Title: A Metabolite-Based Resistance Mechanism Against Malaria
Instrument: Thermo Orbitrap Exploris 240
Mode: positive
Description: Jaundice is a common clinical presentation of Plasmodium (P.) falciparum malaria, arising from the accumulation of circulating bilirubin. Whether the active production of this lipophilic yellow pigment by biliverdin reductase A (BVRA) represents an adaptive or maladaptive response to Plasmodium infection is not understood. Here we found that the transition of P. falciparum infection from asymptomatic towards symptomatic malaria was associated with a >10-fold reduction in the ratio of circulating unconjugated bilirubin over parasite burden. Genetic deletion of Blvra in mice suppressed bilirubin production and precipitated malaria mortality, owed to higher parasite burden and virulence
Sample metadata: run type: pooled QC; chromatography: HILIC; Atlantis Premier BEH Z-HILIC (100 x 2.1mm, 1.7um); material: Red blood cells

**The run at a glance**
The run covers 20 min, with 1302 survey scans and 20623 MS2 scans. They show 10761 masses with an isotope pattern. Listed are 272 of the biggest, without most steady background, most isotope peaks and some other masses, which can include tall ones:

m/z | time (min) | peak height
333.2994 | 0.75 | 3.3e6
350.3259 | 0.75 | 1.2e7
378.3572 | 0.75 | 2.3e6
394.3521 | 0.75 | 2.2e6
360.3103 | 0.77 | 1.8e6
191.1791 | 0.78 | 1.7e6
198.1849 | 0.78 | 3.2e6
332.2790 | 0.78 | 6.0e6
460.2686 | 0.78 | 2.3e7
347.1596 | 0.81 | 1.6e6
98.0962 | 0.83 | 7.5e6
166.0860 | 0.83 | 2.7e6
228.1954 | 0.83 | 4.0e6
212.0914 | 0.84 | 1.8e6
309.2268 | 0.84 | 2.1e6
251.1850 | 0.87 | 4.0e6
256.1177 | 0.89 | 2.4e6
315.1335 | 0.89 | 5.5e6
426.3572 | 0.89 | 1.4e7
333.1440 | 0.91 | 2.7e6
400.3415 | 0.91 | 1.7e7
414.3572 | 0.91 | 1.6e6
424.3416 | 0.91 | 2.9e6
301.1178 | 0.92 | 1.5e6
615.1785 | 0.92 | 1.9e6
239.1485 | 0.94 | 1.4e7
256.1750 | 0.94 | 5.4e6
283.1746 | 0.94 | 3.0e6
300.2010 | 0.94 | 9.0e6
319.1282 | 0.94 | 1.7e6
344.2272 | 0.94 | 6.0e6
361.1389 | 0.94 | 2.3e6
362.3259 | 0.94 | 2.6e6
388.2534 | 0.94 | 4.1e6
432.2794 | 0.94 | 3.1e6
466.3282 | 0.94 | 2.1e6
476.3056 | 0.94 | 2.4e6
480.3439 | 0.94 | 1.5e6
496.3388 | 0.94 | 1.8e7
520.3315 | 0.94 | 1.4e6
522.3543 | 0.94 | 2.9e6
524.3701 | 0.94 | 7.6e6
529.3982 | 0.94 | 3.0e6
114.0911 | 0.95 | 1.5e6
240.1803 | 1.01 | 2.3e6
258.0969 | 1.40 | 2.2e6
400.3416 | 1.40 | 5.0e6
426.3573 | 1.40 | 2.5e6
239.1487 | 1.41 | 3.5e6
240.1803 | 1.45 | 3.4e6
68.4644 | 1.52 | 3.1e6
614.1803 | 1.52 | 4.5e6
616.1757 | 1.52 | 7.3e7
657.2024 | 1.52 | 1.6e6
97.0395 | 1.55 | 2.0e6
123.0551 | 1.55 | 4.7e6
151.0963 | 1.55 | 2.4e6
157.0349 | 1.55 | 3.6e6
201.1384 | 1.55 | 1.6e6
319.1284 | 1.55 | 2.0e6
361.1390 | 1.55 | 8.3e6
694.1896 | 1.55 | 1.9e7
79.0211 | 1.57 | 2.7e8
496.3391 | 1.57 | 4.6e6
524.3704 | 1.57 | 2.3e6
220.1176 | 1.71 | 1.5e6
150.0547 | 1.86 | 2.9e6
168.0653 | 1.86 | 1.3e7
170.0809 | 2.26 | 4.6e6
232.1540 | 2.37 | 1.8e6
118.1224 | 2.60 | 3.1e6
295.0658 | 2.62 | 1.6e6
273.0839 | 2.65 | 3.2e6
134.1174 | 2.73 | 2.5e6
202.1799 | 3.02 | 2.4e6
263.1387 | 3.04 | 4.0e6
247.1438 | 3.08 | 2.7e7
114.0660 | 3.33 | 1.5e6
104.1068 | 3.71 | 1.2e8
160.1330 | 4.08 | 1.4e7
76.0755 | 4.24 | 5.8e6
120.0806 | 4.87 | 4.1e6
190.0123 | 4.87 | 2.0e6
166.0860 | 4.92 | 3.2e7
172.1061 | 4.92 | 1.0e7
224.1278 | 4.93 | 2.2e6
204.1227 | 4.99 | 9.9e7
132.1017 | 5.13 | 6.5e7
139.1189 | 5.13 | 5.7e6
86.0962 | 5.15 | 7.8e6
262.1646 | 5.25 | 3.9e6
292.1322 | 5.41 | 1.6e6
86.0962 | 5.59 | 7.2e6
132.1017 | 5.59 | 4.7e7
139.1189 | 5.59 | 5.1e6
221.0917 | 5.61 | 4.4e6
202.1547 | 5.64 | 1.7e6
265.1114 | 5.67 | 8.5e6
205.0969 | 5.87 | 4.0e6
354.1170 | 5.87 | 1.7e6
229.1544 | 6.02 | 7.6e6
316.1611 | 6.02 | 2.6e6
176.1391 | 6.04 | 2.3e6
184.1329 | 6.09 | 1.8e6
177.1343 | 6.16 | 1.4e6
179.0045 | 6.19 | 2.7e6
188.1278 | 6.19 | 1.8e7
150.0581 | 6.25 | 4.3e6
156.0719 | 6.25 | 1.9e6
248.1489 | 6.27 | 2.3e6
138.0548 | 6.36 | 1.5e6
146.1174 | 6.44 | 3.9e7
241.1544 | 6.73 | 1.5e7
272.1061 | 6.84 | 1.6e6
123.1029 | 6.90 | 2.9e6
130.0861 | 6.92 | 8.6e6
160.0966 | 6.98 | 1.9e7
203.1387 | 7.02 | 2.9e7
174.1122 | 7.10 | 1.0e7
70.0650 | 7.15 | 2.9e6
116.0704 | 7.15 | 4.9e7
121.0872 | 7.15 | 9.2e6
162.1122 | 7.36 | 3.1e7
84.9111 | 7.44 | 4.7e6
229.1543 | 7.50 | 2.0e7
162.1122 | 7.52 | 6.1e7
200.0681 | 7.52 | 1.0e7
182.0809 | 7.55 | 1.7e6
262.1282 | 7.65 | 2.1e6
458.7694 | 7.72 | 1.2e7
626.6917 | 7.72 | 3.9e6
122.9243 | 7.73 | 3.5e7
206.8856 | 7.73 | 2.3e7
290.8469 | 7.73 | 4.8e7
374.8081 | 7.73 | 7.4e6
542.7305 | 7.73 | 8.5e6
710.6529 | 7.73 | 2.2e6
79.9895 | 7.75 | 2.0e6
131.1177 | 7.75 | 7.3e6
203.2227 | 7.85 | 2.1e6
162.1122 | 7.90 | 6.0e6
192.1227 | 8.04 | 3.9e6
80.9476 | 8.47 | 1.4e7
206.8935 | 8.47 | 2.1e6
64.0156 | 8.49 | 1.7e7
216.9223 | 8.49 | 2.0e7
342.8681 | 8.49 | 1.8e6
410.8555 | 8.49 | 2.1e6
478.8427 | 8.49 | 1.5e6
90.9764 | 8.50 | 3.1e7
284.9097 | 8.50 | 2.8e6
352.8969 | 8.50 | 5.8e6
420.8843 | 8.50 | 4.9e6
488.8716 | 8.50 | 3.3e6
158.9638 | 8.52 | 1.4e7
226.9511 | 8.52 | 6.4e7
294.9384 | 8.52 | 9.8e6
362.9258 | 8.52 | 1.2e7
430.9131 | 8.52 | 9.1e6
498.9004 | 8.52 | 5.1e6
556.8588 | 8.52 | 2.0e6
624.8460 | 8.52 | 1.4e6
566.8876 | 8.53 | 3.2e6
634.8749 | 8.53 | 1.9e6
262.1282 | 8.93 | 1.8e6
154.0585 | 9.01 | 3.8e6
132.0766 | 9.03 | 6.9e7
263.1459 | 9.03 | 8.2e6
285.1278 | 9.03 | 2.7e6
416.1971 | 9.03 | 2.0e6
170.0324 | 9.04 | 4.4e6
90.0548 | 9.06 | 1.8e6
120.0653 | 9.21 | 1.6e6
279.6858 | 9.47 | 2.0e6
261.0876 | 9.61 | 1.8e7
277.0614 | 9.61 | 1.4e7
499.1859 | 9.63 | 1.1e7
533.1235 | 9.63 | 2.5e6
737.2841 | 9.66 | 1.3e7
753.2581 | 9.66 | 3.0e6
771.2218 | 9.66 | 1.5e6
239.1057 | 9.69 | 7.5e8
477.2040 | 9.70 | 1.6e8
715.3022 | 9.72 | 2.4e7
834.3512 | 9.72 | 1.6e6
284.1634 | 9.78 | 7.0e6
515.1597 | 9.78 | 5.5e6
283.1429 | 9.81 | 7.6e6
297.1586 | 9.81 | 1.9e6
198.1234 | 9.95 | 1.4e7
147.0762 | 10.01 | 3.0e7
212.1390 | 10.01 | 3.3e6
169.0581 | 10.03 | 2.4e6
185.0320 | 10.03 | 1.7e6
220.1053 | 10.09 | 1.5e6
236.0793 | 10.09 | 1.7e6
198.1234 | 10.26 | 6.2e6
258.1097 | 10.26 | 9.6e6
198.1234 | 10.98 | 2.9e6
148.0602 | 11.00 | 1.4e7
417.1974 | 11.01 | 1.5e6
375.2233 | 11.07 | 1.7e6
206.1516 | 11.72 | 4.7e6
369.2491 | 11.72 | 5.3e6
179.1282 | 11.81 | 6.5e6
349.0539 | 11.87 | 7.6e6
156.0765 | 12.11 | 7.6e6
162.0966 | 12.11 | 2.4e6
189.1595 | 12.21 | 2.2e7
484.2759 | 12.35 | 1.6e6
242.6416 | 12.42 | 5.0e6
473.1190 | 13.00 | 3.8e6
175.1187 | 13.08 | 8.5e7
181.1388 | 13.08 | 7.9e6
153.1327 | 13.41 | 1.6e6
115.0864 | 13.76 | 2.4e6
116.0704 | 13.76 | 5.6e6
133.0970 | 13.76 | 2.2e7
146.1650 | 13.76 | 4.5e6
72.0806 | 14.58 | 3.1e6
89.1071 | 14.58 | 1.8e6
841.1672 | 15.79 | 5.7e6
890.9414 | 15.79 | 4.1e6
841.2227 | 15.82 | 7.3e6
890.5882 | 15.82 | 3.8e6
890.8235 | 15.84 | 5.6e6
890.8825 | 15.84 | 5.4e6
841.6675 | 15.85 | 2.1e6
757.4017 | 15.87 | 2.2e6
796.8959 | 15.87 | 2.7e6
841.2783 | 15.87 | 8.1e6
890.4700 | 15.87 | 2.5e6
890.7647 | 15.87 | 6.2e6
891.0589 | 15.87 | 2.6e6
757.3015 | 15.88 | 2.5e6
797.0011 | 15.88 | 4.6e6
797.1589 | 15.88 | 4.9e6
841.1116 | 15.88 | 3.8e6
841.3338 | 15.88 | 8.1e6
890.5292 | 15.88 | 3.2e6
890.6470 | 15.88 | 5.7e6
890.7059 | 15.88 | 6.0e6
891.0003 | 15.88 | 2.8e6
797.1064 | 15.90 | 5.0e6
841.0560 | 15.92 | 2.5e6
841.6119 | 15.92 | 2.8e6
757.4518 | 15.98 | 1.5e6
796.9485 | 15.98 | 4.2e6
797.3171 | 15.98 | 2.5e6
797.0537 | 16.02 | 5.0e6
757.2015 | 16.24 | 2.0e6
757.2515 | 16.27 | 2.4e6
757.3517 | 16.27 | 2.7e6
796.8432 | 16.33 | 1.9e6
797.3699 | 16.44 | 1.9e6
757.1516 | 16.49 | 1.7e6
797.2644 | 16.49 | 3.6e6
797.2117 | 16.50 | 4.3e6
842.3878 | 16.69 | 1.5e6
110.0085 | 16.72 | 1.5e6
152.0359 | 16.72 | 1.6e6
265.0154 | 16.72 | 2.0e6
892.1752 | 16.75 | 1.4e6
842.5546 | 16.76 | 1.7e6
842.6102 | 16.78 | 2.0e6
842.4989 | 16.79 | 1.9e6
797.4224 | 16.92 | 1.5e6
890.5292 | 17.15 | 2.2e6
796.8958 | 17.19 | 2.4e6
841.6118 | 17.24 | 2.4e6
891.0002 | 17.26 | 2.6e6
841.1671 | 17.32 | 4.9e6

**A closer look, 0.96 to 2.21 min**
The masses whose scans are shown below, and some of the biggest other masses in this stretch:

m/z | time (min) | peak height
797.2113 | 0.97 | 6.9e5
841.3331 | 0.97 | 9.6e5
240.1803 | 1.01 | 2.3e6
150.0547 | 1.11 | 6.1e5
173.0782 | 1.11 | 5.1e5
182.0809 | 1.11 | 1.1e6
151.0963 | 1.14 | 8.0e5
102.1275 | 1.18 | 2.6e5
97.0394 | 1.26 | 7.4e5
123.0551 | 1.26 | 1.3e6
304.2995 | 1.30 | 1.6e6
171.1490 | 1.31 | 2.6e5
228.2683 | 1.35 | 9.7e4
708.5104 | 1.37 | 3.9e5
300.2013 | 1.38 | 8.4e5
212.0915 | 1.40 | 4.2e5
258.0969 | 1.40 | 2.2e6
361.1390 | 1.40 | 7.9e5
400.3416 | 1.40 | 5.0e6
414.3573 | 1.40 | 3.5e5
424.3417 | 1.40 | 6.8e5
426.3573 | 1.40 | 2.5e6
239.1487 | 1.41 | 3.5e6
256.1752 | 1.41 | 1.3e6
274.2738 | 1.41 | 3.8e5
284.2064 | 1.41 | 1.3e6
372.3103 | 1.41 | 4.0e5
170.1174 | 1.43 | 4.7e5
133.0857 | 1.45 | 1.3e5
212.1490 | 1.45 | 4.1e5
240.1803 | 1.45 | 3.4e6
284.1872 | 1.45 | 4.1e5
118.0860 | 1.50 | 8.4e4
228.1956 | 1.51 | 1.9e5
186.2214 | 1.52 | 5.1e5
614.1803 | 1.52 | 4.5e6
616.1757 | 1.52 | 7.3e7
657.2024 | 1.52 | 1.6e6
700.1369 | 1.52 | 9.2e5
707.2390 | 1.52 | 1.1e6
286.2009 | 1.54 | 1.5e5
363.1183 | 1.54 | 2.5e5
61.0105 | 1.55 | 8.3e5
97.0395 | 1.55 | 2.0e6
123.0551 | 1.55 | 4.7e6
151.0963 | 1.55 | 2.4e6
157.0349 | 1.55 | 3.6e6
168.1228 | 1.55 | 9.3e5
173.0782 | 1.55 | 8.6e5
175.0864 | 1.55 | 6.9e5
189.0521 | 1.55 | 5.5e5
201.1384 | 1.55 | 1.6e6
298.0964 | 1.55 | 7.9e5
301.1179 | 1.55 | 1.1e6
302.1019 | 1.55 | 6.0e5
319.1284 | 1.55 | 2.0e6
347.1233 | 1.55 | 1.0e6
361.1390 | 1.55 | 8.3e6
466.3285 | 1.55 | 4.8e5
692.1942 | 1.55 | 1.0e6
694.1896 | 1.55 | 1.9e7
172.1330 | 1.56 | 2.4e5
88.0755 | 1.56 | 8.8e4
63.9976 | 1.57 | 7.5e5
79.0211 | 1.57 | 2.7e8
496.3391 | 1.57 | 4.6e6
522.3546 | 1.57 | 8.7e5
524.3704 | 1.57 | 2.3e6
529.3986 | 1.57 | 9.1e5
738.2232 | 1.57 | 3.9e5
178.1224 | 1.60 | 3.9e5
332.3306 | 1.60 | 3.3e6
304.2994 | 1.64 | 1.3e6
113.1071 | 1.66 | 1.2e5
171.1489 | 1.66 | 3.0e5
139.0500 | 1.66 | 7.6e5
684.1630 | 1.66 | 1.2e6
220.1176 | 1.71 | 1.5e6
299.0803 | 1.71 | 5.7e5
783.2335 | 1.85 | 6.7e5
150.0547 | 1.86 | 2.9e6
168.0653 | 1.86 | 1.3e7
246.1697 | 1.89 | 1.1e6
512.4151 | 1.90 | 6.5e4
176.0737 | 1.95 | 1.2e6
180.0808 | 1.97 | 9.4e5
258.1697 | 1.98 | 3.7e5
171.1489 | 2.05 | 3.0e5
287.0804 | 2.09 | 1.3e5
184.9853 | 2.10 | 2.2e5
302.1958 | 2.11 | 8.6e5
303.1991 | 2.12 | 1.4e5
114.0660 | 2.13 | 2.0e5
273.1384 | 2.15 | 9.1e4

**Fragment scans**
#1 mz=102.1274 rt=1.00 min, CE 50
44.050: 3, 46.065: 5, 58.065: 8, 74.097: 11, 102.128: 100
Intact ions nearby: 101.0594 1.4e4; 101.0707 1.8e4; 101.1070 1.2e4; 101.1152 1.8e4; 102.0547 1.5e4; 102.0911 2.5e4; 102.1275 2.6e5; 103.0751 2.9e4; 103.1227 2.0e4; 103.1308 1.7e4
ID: [M+H]+ of C6H15N; a weak lead is Triethylamine, CCN(CC)CC or something close to it. Class: Organonitrogen compounds.
Structure candidates for C6H15N [M+H]+, most likely first: Triethylamine, CCN(CC)CC 48% | something else 52%
Peak assignments: m/z 44.050 C2H6N+ | m/z 46.065 C2H8N+ | m/z 58.065 C3H8N+ | m/z 74.097 C4H12N+ | m/z 102.128 C6H16N+ precursor

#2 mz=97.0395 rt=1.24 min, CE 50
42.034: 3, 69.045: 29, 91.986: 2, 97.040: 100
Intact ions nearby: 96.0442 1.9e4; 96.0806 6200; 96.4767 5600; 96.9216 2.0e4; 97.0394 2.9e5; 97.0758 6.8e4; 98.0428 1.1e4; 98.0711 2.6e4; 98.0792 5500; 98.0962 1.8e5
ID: Ion C4H5N2O+, likely [M+H]+ of C4H4N2O; structure open.
Structure candidates for C4H4N2O [M+H]+, most likely first: 1H-imidazole-5-carbaldehyde, O=Cc1cnc[nH]1 49% | something else 51%
Peak assignments: m/z 42.034 C2H4N+ | m/z 69.045 C3H5N2+ | m/z 97.040 C4H5N2O+ precursor

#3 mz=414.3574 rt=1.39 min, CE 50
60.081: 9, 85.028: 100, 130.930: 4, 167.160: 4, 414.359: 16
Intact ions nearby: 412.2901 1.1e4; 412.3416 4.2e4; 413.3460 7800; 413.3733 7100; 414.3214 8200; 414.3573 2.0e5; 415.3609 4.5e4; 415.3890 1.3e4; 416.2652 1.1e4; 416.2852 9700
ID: Ion formula C24H48NO4+; adduct and structure open. Class: Fatty Acyls.
Peak assignments: m/z 60.081 C3H10N+ | m/z 85.028 C4H5O2+ | m/z 414.359 C24H48NO4+ precursor

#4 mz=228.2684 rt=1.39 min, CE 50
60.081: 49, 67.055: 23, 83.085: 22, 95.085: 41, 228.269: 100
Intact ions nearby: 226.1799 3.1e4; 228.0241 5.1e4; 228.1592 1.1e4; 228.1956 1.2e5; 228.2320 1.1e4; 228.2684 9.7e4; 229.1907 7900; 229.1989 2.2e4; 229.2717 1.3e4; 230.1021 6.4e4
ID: Ion formula C15H34N+; adduct and structure open.
Peak assignments: m/z 60.081 C3H10N+ | m/z 83.085 C6H11+ | m/z 228.269 C15H34N+ precursor

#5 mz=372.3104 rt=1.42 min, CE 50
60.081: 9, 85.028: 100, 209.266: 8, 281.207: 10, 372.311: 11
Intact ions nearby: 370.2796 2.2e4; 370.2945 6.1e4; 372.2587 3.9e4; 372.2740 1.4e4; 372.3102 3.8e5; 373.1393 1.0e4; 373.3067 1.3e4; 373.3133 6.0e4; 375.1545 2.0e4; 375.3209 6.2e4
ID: Ion formula C21H42NO4+; adduct and structure open. Class: Fatty Acyls.
Peak assignments: m/z 60.081 C3H10N+ | m/z 85.028 C4H5O2+ | m/z 372.311 C21H42NO4+ precursor

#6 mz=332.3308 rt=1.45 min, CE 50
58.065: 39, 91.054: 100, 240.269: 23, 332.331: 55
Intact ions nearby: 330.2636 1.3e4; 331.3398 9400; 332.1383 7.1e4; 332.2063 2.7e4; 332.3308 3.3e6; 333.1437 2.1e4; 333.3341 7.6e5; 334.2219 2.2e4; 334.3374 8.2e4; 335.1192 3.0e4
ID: Ion formula C23H42N+; adduct and structure open. Class: Benzene and substituted derivatives.
Peak assignments: m/z 58.065 C3H8N+ | m/z 91.054 C7H7+ | m/z 240.269 C16H34N+ | m/z 332.331 C23H42N+ precursor

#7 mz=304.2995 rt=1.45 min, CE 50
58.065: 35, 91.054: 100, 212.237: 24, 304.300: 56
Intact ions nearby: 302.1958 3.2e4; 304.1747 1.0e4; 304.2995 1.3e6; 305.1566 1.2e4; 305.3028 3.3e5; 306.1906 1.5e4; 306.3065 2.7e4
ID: Benzododecinium, CCCCCCCCCCCC[N+](C)(C)Cc1ccccc1 or a close isomer (C21H38N, [M]+). Class: Benzene and substituted derivatives.
Peak assignments: m/z 58.065 C3H8N+ | m/z 91.054 C7H7+ | m/z 212.237 C14H30N+ | m/z 304.300 C21H38N+ precursor

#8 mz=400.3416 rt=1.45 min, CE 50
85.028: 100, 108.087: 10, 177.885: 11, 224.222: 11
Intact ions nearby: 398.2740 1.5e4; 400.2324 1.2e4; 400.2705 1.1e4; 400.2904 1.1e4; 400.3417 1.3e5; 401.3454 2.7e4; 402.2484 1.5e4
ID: Ion formula C23H46NO4+; adduct and structure open. Class: Fatty Acyls.
Peak assignments: m/z 85.028 C4H5O2+

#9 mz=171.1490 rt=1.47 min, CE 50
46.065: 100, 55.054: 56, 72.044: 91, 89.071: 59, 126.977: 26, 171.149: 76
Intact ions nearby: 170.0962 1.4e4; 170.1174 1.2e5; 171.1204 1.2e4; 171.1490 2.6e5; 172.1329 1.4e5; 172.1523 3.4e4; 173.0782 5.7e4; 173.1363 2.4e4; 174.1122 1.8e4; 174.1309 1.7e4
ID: Ion C9H19N2O+, likely [M+H]+ of C9H18N2O; structure open. Class: Organic carbonic acids and derivatives.
Structure candidates for C9H18N2O [M+H]+, most likely first: 3-Cyclohexyl-1,1-dimethylurea, CN(C)C(=O)NC1CCCCC1 19% | something else 81%
Peak assignments: m/z 46.065 C2H8N+ | m/z 55.054 C4H7+ | m/z 72.044 C3H6NO+ | m/z 89.071 C3H9N2O+ | m/z 171.149 C9H19N2O+ precursor

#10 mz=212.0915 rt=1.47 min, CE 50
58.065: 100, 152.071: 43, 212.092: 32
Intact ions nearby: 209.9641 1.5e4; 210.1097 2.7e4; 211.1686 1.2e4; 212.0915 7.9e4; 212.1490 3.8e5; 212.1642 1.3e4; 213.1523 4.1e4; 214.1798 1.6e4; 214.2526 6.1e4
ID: Ion formula C10H14NO4+; adduct and structure open.
Peak assignments: m/z 58.065 C3H8N+ | m/z 152.071 C8H10NO2+ | m/z 212.092 C10H14NO4+ precursor

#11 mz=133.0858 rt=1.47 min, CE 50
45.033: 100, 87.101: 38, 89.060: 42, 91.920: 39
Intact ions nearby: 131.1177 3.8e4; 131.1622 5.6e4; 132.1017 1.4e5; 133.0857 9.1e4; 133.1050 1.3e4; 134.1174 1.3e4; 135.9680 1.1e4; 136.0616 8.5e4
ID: Ion formula C6H13O3+; adduct and structure open. Possibly formed in the source.
Peak assignments: m/z 45.033 C2H5O+ | m/z 89.060 C4H9O2+

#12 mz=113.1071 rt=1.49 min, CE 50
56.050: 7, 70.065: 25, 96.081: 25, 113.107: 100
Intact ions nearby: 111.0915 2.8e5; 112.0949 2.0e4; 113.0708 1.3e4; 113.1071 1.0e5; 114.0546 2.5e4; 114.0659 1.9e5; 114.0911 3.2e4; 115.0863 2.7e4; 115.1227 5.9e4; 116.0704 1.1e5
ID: Ion formula C6H13N2+; adduct and structure open.
Structure candidates for C6H12N2 [M+H]+, most likely first: 2,4,5-trimethyl-2,3-dihydro-1H-imidazole, CC1=C(C)NC(C)N1 5% | 5,6-dimethyl-1,2,3,6-tetrahydropyrazine, CC1=NCCNC1C 5% | 1,2,3,6,7,8-hexahydro-1,4-diazocine, C1=NCCNCCC1 5% | 1-[(2R)-pyrrolidin-2-yl]ethanimine, CC(=N)C1CCCN1 3% | something else 82%
Peak assignments: m/z 56.050 C3H6N+ | m/z 70.065 C4H8N+ | m/z 96.081 C6H10N+ | m/z 113.107 C6H13N2+ precursor

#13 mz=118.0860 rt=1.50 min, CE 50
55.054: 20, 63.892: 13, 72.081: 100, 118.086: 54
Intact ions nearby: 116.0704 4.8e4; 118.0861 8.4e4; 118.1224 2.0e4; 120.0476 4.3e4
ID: Ion formula C5H12NO2+; adduct and structure open.
Peak assignments: m/z 55.054 C4H7+ | m/z 72.081 C4H10N+ | m/z 118.086 C5H12NO2+ precursor

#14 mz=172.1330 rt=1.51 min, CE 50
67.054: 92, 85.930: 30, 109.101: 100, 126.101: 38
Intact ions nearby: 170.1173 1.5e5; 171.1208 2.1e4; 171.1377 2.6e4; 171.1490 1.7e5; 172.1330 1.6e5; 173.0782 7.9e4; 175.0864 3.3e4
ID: Ion formula C9H18NO2+; adduct and structure open. Class: Carboxylic acids and derivatives.
Peak assignments: m/z 67.054 C5H7+ | m/z 109.101 C8H13+

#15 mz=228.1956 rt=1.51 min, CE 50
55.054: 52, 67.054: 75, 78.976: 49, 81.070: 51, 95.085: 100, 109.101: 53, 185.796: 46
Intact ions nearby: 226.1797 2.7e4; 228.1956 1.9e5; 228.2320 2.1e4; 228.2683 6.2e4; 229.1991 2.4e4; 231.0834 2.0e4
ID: Ion formula C13H26NO2+; adduct and structure open.
Peak assignments: m/z 55.054 C4H7+ | m/z 67.054 C5H7+ | m/z 81.070 C6H9+ | m/z 95.085 C7H11+ | m/z 109.101 C8H13+

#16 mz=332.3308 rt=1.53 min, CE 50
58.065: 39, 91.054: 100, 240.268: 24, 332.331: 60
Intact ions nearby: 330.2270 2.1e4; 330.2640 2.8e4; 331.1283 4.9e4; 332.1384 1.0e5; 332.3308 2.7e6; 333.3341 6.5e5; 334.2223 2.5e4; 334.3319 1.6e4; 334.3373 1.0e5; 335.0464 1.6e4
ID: Benzyl-dimethyl-tetradecylammonium, CCCCCCCCCCCCCC[N+](C)(C)Cc1ccccc1 or a close isomer (C23H42N, [M]+). Class: Benzene and substituted derivatives.
Peak assignments: m/z 58.065 C3H8N+ | m/z 91.054 C7H7+ | m/z 240.268 C16H34N+ | m/z 332.331 C23H42N+ precursor

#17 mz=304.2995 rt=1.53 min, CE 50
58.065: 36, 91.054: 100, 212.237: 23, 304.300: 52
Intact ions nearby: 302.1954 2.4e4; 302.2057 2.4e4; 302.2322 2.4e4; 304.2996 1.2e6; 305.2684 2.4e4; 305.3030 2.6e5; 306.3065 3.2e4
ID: Ion formula C21H38N+; adduct and structure open. Class: Benzene and substituted derivatives.
Peak assignments: m/z 58.065 C3H8N+ | m/z 91.054 C7H7+ | m/z 212.237 C14H30N+ | m/z 304.300 C21H38N+ precursor

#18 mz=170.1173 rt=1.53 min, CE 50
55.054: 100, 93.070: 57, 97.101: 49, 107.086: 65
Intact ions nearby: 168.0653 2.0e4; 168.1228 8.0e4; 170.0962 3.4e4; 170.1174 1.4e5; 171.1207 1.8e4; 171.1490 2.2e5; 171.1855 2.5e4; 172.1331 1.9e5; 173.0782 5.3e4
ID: Ion formula C9H16NO2+; adduct and structure open.
Peak assignments: m/z 55.054 C4H7+ | m/z 93.070 C7H9+ | m/z 97.101 C7H13+ | m/z 107.086 C8H11+

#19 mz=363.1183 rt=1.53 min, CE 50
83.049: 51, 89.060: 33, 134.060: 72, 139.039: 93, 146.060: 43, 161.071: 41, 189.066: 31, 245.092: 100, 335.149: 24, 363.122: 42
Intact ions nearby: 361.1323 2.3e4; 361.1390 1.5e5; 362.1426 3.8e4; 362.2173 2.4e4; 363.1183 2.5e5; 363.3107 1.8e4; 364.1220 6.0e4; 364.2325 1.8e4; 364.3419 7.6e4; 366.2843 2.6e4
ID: Ion C17H19N2O7+; neutral C17H18N2O7, RDBE 10; structure open.
Peak assignments: m/z 83.049 C5H7O+ | m/z 89.060 C4H9O2+ | m/z 134.060 C8H8NO+ | m/z 139.039 C7H7O3+ | m/z 146.060 C9H8NO+ | m/z 161.071 C9H9N2O+ | m/z 189.066 C10H9N2O2+ | m/z 245.092 C13H13N2O3+ | m/z 363.122 C17H19N2O7+ precursor

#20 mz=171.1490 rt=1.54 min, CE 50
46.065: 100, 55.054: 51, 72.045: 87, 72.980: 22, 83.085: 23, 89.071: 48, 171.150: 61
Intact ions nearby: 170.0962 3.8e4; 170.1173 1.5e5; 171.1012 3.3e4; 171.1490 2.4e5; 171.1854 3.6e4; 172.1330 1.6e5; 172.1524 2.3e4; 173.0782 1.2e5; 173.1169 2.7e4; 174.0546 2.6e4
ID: Ion formula C9H19N2O+; adduct and structure open. Class: Organic carbonic acids and derivatives.
Peak assignments: m/z 46.065 C2H8N+ | m/z 55.054 C4H7+ | m/z 72.045 C3H6NO+ | m/z 83.085 C6H11+ | m/z 89.071 C3H9N2O+ | m/z 171.150 C9H19N2O+ precursor

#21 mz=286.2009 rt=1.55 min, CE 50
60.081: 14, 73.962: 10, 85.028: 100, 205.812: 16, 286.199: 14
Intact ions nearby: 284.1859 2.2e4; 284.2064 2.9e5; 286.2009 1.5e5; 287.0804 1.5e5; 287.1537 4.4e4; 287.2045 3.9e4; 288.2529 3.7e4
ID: Ion formula C15H28NO4+; adduct and structure open. Class: Fatty Acyls.
Peak assignments: m/z 60.081 C3H10N+ | m/z 85.028 C4H5O2+ | m/z 286.199 C15H28NO4+ precursor

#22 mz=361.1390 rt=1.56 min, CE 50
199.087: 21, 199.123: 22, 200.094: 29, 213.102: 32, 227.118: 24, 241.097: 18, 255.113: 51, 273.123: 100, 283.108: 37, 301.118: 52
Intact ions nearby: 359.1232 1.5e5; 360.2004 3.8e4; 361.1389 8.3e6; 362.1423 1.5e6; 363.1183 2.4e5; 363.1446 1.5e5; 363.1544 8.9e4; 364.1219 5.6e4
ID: Ion C18H21N2O6+, likely [M+H]+ of C18H20N2O6; structure open.
Structure candidates for C18H20N2O6 [M+H]+, most likely first: CC1=C(CCC(=O)O)C(=Cc2[nH]c(C=O)c(C)c2CCC(=O)O)NC1=O (in silico) 9% | Cc1c(-c2[nH]c(C=O)c(CCC(=O)O)c2C)[nH]c(C=O)c1CCC(=O)O (in silico) 3% | Cc1c(C=O)[nH]c(-c2[nH]c(C=O)c(C)c2CCC(=O)O)c1CCC(=O)O (in silico) 3% | something else 85%
Peak assignments: m/z 199.087 C12H11N2O+ | m/z 199.123 C13H15N2+ | m/z 200.094 C12H12N2O+• | m/z 213.102 C13H13N2O+ | m/z 227.118 C14H15N2O+ | m/z 241.097 C14H13N2O2+ | m/z 255.113 C15H15N2O2+ | m/z 273.123 C15H17N2O3+ | m/z 283.108 C16H15N2O3+ | m/z 301.118 C16H17N2O4+

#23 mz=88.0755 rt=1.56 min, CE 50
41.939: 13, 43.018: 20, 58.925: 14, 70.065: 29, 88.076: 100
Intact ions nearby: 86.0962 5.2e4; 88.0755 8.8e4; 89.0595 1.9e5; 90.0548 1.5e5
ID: Ion C4H10NO+, likely [M+H]+ of C4H9NO; structure open.
Structure candidates for C4H9NO [M+H]+, most likely first: 2-(1-Aziridinyl)ethanol, OCCN1CC1 32% | (1-methylaziridin-2-yl)methanol, CN1CC1CO 4% | 3-aminobut-3-en-2-ol, C=C(N)C(C)O 4% | something else 60%
Peak assignments: m/z 43.018 C2H3O+ | m/z 70.065 C4H8N+ | m/z 88.076 C4H10NO+ precursor

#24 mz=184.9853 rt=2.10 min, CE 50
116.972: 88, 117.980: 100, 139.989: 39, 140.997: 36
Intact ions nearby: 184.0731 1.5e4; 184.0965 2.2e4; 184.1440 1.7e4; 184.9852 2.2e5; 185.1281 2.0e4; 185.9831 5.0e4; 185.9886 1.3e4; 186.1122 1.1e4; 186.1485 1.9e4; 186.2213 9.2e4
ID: Likely inorganic or metal-containing ion.

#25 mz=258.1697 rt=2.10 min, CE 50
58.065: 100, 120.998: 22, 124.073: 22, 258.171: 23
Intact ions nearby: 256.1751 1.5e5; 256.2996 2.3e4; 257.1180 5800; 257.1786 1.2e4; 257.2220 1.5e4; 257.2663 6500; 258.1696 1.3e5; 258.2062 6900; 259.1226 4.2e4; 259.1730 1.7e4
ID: Ion formula probably C13H24NO4+.
Structure candidates for C13H23NO4 [M+H]+, most likely first: C=CCN(C(=O)OC(C)(C)C)C(=O)OC(C)(C)C 12% | something else 88%
Peak assignments: m/z 58.065 C3H8N+ | m/z 258.171 C13H24NO4+ precursor

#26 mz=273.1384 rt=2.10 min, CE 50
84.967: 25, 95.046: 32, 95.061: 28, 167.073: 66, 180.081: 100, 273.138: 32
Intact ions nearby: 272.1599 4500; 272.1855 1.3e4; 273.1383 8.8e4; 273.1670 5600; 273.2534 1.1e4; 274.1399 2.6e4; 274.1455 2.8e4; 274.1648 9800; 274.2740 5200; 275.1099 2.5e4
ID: Ion formula C19H17N2+; adduct and structure open. A better scan would help confirm this.
Structure candidates for C19H16N2 [M+H]+, most likely first: N,N'-diphenylbenzenecarboximidamide, c1ccc(N=C(Nc2ccccc2)c2ccccc2)cc1 30% | N-(benzhydrylideneamino)aniline, c1ccc(NN=C(c2ccccc2)c2ccccc2)cc1 10% | 1,3-diphenyl-2H-benzimidazole, c1ccc(N2CN(c3ccccc3)c3ccccc32)cc1 3% | something else 57%
Peak assignments: m/z 95.061 C5H7N2+ | m/z 167.073 C12H9N+• | m/z 180.081 C13H10N+ | m/z 273.138 C19H17N2+ precursor

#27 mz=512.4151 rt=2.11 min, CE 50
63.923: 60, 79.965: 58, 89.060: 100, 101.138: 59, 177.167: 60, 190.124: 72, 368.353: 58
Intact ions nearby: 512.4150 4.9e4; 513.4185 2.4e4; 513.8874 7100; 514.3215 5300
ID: Ion formula probably C26H58NO8+. A better scan would help confirm this. Much of the strong signal is not assigned to this ion.

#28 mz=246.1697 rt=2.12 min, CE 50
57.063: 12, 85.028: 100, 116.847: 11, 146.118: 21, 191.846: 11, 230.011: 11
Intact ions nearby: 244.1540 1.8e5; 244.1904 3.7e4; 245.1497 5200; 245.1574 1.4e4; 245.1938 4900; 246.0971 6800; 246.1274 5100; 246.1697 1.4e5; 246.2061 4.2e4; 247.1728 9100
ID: Ion formula probably C12H24NO4+.
Peak assignments: m/z 85.028 C4H5O2+ | m/z 146.118 C7H16NO2+

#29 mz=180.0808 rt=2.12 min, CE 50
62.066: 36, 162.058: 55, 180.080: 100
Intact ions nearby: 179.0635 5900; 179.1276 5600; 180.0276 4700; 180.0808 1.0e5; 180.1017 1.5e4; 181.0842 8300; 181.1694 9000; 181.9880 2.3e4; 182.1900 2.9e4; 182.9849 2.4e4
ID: Ion formula probably C13H10N+. Possibly formed in the source.

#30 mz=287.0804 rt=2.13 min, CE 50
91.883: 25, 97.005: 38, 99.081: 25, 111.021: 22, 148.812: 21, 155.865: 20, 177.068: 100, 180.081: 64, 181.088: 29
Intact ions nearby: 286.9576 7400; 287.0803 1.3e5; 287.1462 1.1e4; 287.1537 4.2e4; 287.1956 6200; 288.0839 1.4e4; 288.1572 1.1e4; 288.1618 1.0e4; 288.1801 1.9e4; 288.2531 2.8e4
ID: Ion C9H21O6P2+, likely [M+H]+ of C9H20O6P2; structure open. A better scan would help confirm this.
Structure candidates for C9H20O6P2 [M+H]+, most likely first: CCC1(COP(C)(=O)OC)COP(C)(=O)OC1 38% | something else 62%
Peak assignments: m/z 97.005 CH6O3P+ | m/z 99.081 C6H11O+ | m/z 111.021 C2H8O3P+ | m/z 177.068 C7H14O3P+

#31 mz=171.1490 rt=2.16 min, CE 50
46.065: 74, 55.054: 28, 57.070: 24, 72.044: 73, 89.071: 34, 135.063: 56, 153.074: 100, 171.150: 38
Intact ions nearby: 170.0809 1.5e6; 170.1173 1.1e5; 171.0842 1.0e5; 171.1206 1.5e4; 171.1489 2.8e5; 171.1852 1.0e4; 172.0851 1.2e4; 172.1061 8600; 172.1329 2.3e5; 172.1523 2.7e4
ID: Ion formula C9H19N2O+; adduct and structure open.
Peak assignments: m/z 46.065 C2H8N+ | m/z 55.054 C4H7+ | m/z 57.070 C4H9+ | m/z 72.044 C3H6NO+ | m/z 89.071 C3H9N2O+ | m/z 171.150 C9H19N2O+ precursor

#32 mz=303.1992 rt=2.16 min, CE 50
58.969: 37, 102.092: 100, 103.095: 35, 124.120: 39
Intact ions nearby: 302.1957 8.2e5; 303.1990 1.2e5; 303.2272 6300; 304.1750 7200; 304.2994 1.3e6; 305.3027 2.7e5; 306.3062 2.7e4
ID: Ion formula C15H28NO5+; adduct and structure open. The selected precursor is its M+1 isotope peak.

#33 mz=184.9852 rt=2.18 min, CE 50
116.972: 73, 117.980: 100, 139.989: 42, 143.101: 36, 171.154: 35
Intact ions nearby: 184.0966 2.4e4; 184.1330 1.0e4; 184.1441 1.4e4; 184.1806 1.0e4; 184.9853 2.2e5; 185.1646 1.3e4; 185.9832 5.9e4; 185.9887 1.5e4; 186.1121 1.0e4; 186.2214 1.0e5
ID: Likely inorganic or metal-containing ion. A better scan would help confirm this.

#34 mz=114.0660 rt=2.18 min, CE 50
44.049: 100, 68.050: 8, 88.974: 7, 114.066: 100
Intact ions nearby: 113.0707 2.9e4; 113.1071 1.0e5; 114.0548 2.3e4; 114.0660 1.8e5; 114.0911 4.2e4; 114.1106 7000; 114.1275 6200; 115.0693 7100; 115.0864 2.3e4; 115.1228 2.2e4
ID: Ion C4H8N3O+, likely [M+H]+ of C4H7N3O; structure open.
Structure candidates for C4H7N3O [M+H]+, most likely first: Creatinine, CN1CC(=O)NC1=N 37% | something else 63%
Peak assignments: m/z 44.049 C2H6N+ | m/z 114.066 C4H8N3O+ precursor

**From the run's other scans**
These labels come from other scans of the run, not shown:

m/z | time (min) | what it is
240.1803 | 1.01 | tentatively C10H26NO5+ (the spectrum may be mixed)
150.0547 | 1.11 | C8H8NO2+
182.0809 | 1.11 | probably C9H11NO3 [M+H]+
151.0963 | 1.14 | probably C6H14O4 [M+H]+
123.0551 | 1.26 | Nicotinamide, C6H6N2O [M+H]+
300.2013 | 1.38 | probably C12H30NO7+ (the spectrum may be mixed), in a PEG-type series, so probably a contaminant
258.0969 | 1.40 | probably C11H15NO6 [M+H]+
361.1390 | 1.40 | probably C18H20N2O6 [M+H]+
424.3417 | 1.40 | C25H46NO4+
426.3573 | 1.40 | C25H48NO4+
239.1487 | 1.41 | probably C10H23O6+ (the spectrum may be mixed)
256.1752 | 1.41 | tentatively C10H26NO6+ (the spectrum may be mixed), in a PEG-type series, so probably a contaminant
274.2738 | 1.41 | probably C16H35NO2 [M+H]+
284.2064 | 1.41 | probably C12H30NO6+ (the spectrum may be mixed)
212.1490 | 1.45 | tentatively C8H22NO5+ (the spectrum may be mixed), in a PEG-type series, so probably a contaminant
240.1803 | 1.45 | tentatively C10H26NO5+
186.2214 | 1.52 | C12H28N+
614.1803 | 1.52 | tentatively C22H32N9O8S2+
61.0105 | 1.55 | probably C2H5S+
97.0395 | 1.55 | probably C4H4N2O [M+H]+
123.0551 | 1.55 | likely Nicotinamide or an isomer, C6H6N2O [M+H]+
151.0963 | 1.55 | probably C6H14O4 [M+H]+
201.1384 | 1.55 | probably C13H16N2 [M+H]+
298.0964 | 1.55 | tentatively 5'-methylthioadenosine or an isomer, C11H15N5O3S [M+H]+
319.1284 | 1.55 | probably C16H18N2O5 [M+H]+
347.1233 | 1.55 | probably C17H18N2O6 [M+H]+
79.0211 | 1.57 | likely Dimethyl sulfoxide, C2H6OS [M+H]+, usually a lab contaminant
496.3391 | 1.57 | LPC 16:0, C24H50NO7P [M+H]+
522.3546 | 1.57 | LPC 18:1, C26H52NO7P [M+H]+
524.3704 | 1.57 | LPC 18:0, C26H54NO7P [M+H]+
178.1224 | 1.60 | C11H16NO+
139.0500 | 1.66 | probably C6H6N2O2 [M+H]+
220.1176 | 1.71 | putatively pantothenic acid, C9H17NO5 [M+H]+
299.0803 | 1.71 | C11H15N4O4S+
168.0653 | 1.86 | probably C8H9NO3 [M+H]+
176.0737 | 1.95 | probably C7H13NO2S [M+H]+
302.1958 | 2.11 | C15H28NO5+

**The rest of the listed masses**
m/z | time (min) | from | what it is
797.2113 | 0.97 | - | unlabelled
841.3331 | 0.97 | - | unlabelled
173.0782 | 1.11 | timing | probably [M+Na]+ of the molecule that gives 151.0963 (C6H14O4)
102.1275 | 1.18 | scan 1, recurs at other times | tentatively Triethylamine or an isomer, C6H15N [M+H]+, usually a lab contaminant (perhaps background, or a peak's tail)
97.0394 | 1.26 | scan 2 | probably C4H4N2O [M+H]+
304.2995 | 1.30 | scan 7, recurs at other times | Benzododecinium or an isomer, C21H38N [M]+, usually a lab contaminant (perhaps background, or a peak's tail)
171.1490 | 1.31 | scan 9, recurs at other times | probably C9H18N2O [M+H]+ (perhaps background, or a peak's tail)
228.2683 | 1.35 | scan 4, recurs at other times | C15H34N+ (perhaps background, or a peak's tail)
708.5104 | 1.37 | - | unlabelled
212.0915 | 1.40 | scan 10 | C10H14NO4+
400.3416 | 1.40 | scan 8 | C23H46NO4+
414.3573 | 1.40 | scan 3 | C24H48NO4+
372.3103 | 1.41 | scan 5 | C21H42NO4+
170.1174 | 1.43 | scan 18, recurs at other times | C9H16NO2+ (perhaps background, or a peak's tail)
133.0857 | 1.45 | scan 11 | C6H13O3+
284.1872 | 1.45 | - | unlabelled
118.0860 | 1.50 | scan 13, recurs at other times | C5H12NO2+ (perhaps background, or a peak's tail)
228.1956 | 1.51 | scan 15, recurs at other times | C13H26NO2+ (perhaps background, or a peak's tail)
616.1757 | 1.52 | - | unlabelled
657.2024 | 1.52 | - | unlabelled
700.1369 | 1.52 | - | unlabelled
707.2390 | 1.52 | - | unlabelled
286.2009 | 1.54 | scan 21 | C15H28NO4+
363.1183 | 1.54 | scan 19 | C17H19N2O7+
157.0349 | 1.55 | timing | probably [2M+H]+ of the molecule that gives 79.0211 (likely Dimethyl sulfoxide), usually a lab contaminant
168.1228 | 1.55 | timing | probably [M+NH4]+ of the molecule that gives 151.0963 (C6H14O4)
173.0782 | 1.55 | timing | probably [M+Na]+ of the molecule that gives 151.0963 (C6H14O4)
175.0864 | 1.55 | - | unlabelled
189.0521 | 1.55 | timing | probably [M+K]+ of the molecule that gives 151.0963 (C6H14O4)
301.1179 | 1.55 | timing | probably [M+H-H2O]+ of the molecule that gives 319.1284 (C16H18N2O5)
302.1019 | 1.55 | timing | probably [M+H-NH3]+ of the molecule that gives 319.1284 (C16H18N2O5)
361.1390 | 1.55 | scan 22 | probably C18H20N2O6 [M+H]+
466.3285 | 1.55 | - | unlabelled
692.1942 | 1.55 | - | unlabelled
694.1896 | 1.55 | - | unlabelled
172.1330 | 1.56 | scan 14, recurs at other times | C9H18NO2+ (perhaps background, or a peak's tail)
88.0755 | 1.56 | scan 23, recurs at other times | probably C4H9NO [M+H]+ (perhaps background, or a peak's tail)
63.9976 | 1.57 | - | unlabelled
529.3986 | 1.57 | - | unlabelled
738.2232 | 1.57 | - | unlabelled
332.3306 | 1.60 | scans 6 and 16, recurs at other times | Benzyl-dimethyl-tetradecylammonium or an isomer, C23H42N [M]+, usually a lab contaminant (perhaps background, or a peak's tail)
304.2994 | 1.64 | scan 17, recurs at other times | C21H38N+ (perhaps background, or a peak's tail)
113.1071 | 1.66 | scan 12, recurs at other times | C6H13N2+ (perhaps background, or a peak's tail)
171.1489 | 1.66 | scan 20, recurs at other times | C9H19N2O+ (perhaps background, or a peak's tail)
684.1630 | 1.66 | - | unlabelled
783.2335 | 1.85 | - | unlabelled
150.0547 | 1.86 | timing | probably [M+H-H2O]+ of the molecule that gives 168.0653 (C8H9NO3)
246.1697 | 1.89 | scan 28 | tentatively C12H24NO4+
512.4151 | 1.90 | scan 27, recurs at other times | tentatively C26H58NO8+ (the spectrum may be mixed) (perhaps background, or a peak's tail)
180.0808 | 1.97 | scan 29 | tentatively C13H10N+
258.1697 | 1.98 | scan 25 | tentatively C13H24NO4+
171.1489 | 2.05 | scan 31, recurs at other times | C9H19N2O+ (perhaps background, or a peak's tail)
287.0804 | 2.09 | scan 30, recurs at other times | probably C9H20O6P2 [M+H]+ (perhaps background, or a peak's tail)
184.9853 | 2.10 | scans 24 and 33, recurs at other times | probably an inorganic or metal-containing ion (perhaps background, or a peak's tail)
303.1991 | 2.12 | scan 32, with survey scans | probably an isotope peak of 302.1958
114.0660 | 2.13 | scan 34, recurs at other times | probably C4H7N3O [M+H]+ (perhaps background, or a peak's tail)
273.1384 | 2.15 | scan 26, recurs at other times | probably C19H17N2+ (perhaps background, or a peak's tail)

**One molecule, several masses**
- At 1.14 min, 2 masses probably come from one molecule, C6H14O4: 151.0963 [M+H]+ and 173.0782 [M+Na]+.
- At 1.55 min, 4 masses probably come from one molecule, C6H14O4: 151.0963 [M+H]+, 173.0782 [M+Na]+, 168.1228 [M+NH4]+ and 189.0521 [M+K]+.
- At 1.55 min, 3 masses probably come from one molecule, C16H18N2O5: 319.1284 [M+H]+, 301.1179 [M+H-H2O]+ and 302.1019 [M+H-NH3]+.
- At 1.57 min, 2 masses probably come from one molecule, likely Dimethyl sulfoxide (C2H6OS), usually a lab contaminant: 79.0211 [M+H]+ and 157.0349 [2M+H]+.
- At 1.86 min, 2 masses probably come from one molecule, C8H9NO3: 168.0653 [M+H]+ and 150.0547 [M+H-H2O]+.